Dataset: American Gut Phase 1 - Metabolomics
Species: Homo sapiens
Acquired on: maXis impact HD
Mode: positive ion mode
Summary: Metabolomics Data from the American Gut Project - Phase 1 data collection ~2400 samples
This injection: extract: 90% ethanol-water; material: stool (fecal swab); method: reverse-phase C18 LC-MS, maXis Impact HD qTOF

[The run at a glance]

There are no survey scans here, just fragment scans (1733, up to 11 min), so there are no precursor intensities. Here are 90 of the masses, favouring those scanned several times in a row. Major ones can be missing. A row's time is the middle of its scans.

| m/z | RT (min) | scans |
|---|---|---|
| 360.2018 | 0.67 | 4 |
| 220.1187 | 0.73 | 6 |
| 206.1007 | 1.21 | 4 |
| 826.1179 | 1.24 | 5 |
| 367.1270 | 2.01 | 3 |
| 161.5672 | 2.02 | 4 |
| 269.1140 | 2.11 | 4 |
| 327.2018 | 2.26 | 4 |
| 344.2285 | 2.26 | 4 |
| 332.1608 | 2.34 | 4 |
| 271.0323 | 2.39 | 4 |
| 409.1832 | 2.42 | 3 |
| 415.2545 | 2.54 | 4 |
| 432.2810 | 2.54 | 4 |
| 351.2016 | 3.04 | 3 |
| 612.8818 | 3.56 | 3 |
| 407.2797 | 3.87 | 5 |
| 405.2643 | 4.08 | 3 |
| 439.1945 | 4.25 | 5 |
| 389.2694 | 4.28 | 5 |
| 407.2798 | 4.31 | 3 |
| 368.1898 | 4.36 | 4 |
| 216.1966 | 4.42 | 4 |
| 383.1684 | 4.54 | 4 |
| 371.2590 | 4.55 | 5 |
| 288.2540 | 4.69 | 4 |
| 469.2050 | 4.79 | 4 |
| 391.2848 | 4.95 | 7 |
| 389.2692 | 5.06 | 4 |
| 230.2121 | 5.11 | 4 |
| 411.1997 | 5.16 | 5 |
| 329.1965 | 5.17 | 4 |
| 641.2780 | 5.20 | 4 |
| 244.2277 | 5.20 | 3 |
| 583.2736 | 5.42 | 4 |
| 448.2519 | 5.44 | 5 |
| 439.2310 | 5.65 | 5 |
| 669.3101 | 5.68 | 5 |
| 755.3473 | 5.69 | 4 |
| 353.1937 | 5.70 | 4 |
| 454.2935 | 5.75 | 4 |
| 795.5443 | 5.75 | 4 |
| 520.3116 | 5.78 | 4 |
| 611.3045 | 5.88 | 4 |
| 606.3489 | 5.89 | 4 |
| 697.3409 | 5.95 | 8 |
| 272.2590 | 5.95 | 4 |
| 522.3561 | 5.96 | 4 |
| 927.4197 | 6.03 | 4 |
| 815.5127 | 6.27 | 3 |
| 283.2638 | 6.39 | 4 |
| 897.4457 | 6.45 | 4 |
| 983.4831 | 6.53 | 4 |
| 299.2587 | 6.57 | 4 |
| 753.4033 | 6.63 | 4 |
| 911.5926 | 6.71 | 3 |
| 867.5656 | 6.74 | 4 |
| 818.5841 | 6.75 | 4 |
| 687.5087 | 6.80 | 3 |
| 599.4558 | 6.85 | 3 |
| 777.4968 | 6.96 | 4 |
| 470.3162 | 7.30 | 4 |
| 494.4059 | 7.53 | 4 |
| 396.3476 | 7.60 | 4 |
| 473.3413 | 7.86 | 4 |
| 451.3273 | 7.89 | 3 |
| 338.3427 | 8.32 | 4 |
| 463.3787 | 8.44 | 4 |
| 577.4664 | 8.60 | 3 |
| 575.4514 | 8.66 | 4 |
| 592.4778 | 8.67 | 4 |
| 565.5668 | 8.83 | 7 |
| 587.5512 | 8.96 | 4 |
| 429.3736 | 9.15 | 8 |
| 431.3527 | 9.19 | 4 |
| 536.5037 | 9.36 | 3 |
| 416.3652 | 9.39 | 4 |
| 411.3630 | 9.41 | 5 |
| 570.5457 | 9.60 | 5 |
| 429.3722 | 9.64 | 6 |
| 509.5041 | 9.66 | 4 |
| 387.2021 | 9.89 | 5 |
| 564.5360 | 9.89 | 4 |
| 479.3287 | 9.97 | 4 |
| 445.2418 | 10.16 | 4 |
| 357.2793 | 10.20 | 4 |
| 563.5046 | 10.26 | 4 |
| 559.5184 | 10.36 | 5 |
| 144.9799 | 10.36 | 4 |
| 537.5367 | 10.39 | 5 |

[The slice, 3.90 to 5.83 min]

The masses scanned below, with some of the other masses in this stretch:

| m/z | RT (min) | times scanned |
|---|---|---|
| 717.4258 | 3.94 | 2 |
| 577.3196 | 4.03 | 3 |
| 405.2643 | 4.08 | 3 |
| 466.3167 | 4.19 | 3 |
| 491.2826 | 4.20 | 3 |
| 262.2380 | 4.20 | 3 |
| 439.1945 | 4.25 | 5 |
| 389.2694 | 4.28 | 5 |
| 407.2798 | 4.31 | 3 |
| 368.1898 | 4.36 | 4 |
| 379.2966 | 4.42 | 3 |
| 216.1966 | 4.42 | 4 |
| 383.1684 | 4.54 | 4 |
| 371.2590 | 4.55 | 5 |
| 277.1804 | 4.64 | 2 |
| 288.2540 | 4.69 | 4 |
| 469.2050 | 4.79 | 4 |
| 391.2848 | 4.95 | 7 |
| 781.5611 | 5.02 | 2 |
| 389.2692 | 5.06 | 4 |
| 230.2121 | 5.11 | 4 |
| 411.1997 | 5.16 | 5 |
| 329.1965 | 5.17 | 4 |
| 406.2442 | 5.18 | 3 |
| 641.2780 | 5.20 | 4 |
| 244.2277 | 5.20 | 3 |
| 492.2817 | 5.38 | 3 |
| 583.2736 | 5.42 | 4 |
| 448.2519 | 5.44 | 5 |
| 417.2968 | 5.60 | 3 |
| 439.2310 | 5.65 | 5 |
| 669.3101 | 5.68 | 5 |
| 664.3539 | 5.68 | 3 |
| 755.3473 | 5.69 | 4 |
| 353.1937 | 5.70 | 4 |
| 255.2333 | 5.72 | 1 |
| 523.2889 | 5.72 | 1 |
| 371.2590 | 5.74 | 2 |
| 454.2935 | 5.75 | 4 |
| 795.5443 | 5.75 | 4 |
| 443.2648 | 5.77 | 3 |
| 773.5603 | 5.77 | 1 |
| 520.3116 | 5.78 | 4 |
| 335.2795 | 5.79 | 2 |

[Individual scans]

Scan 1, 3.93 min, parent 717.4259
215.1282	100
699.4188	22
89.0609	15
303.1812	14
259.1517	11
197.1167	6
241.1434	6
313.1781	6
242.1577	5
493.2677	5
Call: C33H65O16+; most likely C33H64O16 as [M+H]+. No structure assigned.
Candidates for C33H64O16 [M+H]+, with the chance of each:
O=C(O)CCCCCCCC(=O)OCCOCCOCCOCCOCCOCCOCCOCCOCCOCCOCCOCCO (in silico) 0.21
other 0.79
Assigned peaks:
89.0609 C4H9O2+
197.1167 C11H17O3+
215.1282 C11H19O4+
241.1434 C13H21O4+
303.1812 C15H27O6+
699.4188 C33H63O15+ loss of H2O

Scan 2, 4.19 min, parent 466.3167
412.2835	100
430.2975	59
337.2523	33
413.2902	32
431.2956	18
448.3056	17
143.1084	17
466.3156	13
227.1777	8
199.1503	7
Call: Tentative: glycocholic acid (C26H43NO6, [M+H]+), CC(CCC(=O)NCC(=O)O)C1CCC2C3C(O)CC4CC(O)CCC4(C)C3CC(O)C12C, or a close isomer. (Lipids and lipid-like molecules / Steroids and steroid derivatives).
Assigned peaks:
337.2523 C24H33O+
412.2835 C23H40O6+•
413.2902 C23H41O6+ loss of C3H3N
430.2975 C26H40NO4+ loss of 2 H2O
448.3056 C26H42NO5+ loss of H2O
466.3156 precursor

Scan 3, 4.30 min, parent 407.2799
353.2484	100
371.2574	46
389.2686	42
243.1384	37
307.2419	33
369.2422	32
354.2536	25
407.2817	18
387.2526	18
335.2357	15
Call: [M+H]+ of C24H38O5. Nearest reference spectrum 3-alpha-7-beta-12-keto, CC(CCC(=O)O)C1CCC2C3C(O)CC4CC(O)CCC4(C)C3CC(=O)C12C; the fit is partial, so an isomer is as likely. Compound class: Lipids and lipid-like molecules / Steroids and steroid derivatives.
Assigned peaks:
307.2419 C23H31+
353.2484 C24H33O2+ loss of 3 H2O
371.2574 C24H35O3+ loss of 2 H2O
389.2686 C24H37O4+ loss of H2O
407.2817 precursor

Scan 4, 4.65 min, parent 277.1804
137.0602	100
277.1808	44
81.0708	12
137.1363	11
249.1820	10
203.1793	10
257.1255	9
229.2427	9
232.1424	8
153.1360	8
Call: Composition C17H25O3+; not identified further.
Candidates for C17H24O3 [M+H]+, with the chance of each:
shogaol, CCCCCC=CC(=O)CCc1ccc(O)c(OC)c1 0.07
1-(3-hydroxy-4-methoxyphenyl)dec-3-en-5-one, CCCCCC(=O)C=CCCc1ccc(OC)c(O)c1 0.04
1-(4-hydroxy-3-methoxyphenyl)dec-7-en-3-one, CCC=CCCCC(=O)CCc1ccc(O)c(OC)c1 0.04
10-(4-hydroxy-3-methoxyphenyl)dec-4-en-3-one, CCC(=O)C=CCCCCCc1ccc(O)c(OC)c1 0.03
other 0.82
Assigned peaks:
81.0708 C6H9+ loss of C11H16O3
137.0602 C8H9O2+ loss of C9H16O
203.1793 C15H23+ loss of C2H2O3
277.1808 precursor

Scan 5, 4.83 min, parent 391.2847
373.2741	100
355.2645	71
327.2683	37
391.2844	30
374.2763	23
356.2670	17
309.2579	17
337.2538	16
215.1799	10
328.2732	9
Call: C24H38O4, [M+H]+: 12-Ketolithocholic acid or an isomer (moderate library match). CC(CCC(=O)O)C1CCC2C3CCC4CC(O)CCC4(C)C3CC(=O)C12C. Class: Lipids and lipid-like molecules > Steroids and steroid derivatives.
Assigned peaks:
215.1799 C16H23+ loss of C8H16O4
309.2579 C23H33+
327.2683 C23H35O+ loss of CH2O2 + H2O
337.2538 C24H33O+ loss of 3 H2O
355.2645 C24H35O2+ loss of 2 H2O
373.2741 C24H37O3+ loss of H2O
391.2844 precursor

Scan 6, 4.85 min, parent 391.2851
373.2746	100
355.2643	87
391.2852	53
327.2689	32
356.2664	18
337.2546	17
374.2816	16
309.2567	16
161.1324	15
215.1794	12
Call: Tentative: 12-Ketolithocholic acid (C24H38O4, [M+H]+), CC(CCC(=O)O)C1CCC2C3CCC4CC(O)CCC4(C)C3CC(=O)C12C, or a close isomer. Class: Lipids and lipid-like molecules > Steroids and steroid derivatives.
Assigned peaks:
161.1324 C12H17+
215.1794 C16H23+ loss of C8H16O4
327.2689 C23H35O+ loss of CH2O2 + H2O
355.2643 C24H35O2+ loss of 2 H2O
373.2746 C24H37O3+ loss of H2O
391.2852 precursor

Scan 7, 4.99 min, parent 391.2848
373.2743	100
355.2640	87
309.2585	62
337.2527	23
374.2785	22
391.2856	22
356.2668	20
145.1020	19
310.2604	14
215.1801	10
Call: [M+H]+ of 12-Ketolithocholic acid (C24H38O4); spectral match. CC(CCC(=O)O)C1CCC2C3CCC4CC(O)CCC4(C)C3CC(=O)C12C Stereochemistry is not determined. Belongs to Lipids and lipid-like molecules / Steroids and steroid derivatives.
Assigned peaks:
145.1020 C11H13+
215.1801 C16H23+ loss of C8H16O4
309.2585 C23H33+
337.2527 C24H33O+ loss of 3 H2O
355.2640 C24H35O2+ loss of 2 H2O
373.2743 C24H37O3+ loss of H2O
391.2856 precursor

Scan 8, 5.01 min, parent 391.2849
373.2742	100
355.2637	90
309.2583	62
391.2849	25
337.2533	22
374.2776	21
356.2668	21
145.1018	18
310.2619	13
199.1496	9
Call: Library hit: 12-Ketolithocholic acid; C24H38O4; [M+H]+; CC(CCC(=O)O)C1CCC2C3CCC4CC(O)CCC4(C)C3CC(=O)C12C. Compound class: Lipids and lipid-like molecules > Steroids and steroid derivatives.
Assigned peaks:
145.1018 C11H13+
309.2583 C23H33+
337.2533 C24H33O+ loss of 3 H2O
355.2637 C24H35O2+ loss of 2 H2O
373.2742 C24H37O3+ loss of H2O
391.2849 precursor

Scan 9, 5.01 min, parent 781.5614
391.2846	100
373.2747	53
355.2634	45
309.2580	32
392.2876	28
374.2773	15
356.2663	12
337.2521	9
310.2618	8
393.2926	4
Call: Appears at about the same time as scan 7, and together they fit one molecule, C24H38O4, as [M+H]+ there and [2M+H]+ here. So this ion is probably C48H77O8+.
Assigned peaks:
309.2580 C23H33+
337.2521 C24H33O+
355.2634 C24H35O2+
373.2747 C24H37O3+
391.2846 C24H39O4+

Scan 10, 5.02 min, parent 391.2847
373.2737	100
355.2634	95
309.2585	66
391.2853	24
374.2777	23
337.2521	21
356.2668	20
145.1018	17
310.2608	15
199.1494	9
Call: [M+H]+, C24H38O4, CC(CCC(=O)O)C1CCC2C3CCC4CC(O)CCC4(C)C3CC(=O)C12C, 12-Ketolithocholic acid [level 2]. Class: Steroids and steroid derivatives.
Assigned peaks:
145.1018 C11H13+
199.1494 C15H19+ loss of C9H20O4
309.2585 C23H33+
337.2521 C24H33O+ loss of 3 H2O
355.2634 C24H35O2+ loss of 2 H2O
373.2737 C24H37O3+ loss of H2O
391.2853 precursor

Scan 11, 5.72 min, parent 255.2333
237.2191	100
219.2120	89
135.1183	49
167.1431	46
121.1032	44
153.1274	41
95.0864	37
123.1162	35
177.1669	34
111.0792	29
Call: Best ion formula, uncertain: C16H31O2+.

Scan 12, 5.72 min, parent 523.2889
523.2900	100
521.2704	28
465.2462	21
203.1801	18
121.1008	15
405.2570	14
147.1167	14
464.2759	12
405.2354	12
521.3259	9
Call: Best ion formula, uncertain: C26H44NaO9+. This scan alone may not settle the call.

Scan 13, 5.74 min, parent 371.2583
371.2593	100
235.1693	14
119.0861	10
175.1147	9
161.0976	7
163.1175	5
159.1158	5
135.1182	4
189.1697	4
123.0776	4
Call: Composition C24H35O3+; not identified further.

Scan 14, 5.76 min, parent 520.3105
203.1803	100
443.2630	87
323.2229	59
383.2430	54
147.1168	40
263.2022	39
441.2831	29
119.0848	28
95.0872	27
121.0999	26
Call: Best ion formula, uncertain: C25H46NO10+. This scan alone may not settle the call.
Assigned peaks:
119.0848 C9H11+
147.1168 C11H15+
203.1803 C15H23+
323.2229 C19H31O4+ loss of C6H15NO6
383.2430 C21H35O6+ loss of C4H11NO4
443.2630 C23H39O8+ loss of C2H7NO2

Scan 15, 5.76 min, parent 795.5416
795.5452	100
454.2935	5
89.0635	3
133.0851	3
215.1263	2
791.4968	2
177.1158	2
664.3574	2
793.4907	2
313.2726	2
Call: Best ion formula, uncertain: C39H80NaO14+. This ion alone may not settle the call.

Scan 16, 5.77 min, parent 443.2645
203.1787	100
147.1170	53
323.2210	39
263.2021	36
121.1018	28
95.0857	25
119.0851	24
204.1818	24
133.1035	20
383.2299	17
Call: Composition C23H39O8+; not identified further.

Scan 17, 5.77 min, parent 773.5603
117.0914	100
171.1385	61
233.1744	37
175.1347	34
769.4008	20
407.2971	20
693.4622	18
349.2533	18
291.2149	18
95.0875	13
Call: [M+H]+ of C39H80O14; best candidate, uncertain: CC(O)COC(C)COC(C)COC(C)COC(C)COC(C)COC(C)COC(C)COC(C)COC(C)COC(C)COC(C)COC(C)CO. This scan alone may not settle the call.
Candidates for C39H80O14 [M+H]+, with the chance of each:
CC(O)COC(C)COC(C)COC(C)COC(C)COC(C)COC(C)COC(C)COC(C)COC(C)COC(C)COC(C)COC(C)CO 0.66
other 0.34
Assigned peaks:
117.0914 C6H13O2+
171.1385 C10H19O2+
233.1744 C12H25O4+
349.2533 C25H33O+

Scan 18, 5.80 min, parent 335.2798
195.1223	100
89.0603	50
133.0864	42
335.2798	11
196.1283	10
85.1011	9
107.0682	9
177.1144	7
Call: [M+H]+ of C18H38O5; a weak lead is 2-[2-[2-(2-decoxyethoxy)ethoxy]ethoxy]ethanol, CCCCCCCCCCOCCOCCOCCOCCO or something close to it. Likely class: Organooxygen compounds.
Assigned peaks:
85.1011 C6H13+
195.1223 C8H19O5+ loss of C10H20
335.2798 precursor

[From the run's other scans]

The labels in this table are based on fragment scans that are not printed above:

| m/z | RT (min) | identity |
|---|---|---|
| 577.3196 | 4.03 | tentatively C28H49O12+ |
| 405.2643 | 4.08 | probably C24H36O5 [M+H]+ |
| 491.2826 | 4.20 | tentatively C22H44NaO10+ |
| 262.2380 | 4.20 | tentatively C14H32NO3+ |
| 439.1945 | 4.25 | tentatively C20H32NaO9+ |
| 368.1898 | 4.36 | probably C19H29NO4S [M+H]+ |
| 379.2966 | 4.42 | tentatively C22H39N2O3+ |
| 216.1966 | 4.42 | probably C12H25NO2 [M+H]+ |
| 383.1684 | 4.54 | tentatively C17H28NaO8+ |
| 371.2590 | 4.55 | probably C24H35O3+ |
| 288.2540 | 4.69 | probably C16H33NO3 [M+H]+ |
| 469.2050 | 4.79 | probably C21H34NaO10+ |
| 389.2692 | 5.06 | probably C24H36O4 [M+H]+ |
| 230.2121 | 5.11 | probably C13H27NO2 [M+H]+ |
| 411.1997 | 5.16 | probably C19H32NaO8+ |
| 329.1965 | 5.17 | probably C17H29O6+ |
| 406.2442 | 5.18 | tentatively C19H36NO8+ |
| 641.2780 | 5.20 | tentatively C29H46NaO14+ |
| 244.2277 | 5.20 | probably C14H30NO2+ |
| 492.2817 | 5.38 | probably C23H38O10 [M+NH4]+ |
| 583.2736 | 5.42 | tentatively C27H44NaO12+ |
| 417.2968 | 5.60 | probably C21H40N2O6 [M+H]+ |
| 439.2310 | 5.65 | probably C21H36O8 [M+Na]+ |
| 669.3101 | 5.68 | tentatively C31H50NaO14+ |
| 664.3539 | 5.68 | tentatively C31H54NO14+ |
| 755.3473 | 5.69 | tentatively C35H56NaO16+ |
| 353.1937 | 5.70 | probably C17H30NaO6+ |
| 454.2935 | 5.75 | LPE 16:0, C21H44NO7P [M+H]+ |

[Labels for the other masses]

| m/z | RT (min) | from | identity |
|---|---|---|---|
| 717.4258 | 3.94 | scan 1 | probably C33H64O16 [M+H]+, in a PEG-type series, so probably a contaminant |
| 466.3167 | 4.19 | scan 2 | tentatively glycocholic acid or an isomer, C26H43NO6 [M+H]+ |
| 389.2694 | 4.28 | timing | probably [M+H-H2O]+ of the molecule that gives 407.2798 (tentatively 3-alpha-7-beta-12-keto or an isomer) |
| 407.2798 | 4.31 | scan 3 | tentatively 3-alpha-7-beta-12-keto or an isomer, C24H38O5 [M+H]+ |
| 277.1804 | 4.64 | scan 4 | C17H25O3+ |
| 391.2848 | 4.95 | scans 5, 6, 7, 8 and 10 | putatively 12-Ketolithocholic acid, C24H38O4 [M+H]+ |
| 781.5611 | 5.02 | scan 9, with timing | probably [2M+H]+ of the molecule that gives 391.2848 (putatively 12-Ketolithocholic acid) |
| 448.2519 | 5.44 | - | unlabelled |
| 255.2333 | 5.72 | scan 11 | tentatively C16H31O2+ |
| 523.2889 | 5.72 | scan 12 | tentatively C26H44NaO9+ |
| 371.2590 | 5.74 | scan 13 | probably C24H35O3+ |
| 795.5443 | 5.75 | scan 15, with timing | probably [M+Na]+ of the molecule that gives 773.5603 (C39H80O14), usually a lab contaminant |
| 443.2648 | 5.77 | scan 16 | probably C23H39O8+ |
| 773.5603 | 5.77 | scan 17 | tentatively CC(O)COC(C)COC(C)COC(C)COC(C)COC(C)COC(C)COC(C)COC(C)COC(C)COC(C)COC(C)COC(C)CO, C39H80O14 [M+H]+, usually a lab contaminant |
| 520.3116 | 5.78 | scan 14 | tentatively C25H46NO10+ |
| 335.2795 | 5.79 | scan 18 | tentatively 2-[2-[2-(2-decoxyethoxy)ethoxy]ethoxy]ethanol or an isomer, C18H38O5 [M+H]+, usually a lab contaminant |

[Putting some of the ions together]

- At 4.31 min, 2 masses probably come from one molecule, tentatively 3-alpha-7-beta-12-keto or an isomer (C24H38O5): 407.2798 [M+H]+ and 389.2694 [M+H-H2O]+.
- At 4.95 min, 2 masses probably come from one molecule, putatively 12-Ketolithocholic acid (C24H38O4): 391.2848 [M+H]+ and 781.5611 [2M+H]+.
- At 5.77 min, 2 masses probably come from one molecule, tentatively CC(O)COC(C)COC(C)COC(C)COC(C)COC(C)COC(C)COC(C)COC(C)COC(C)COC(C)COC(C)COC(C)CO (C39H80O14), usually a lab contaminant: 773.5603 [M+H]+ and 795.5443 [M+Na]+.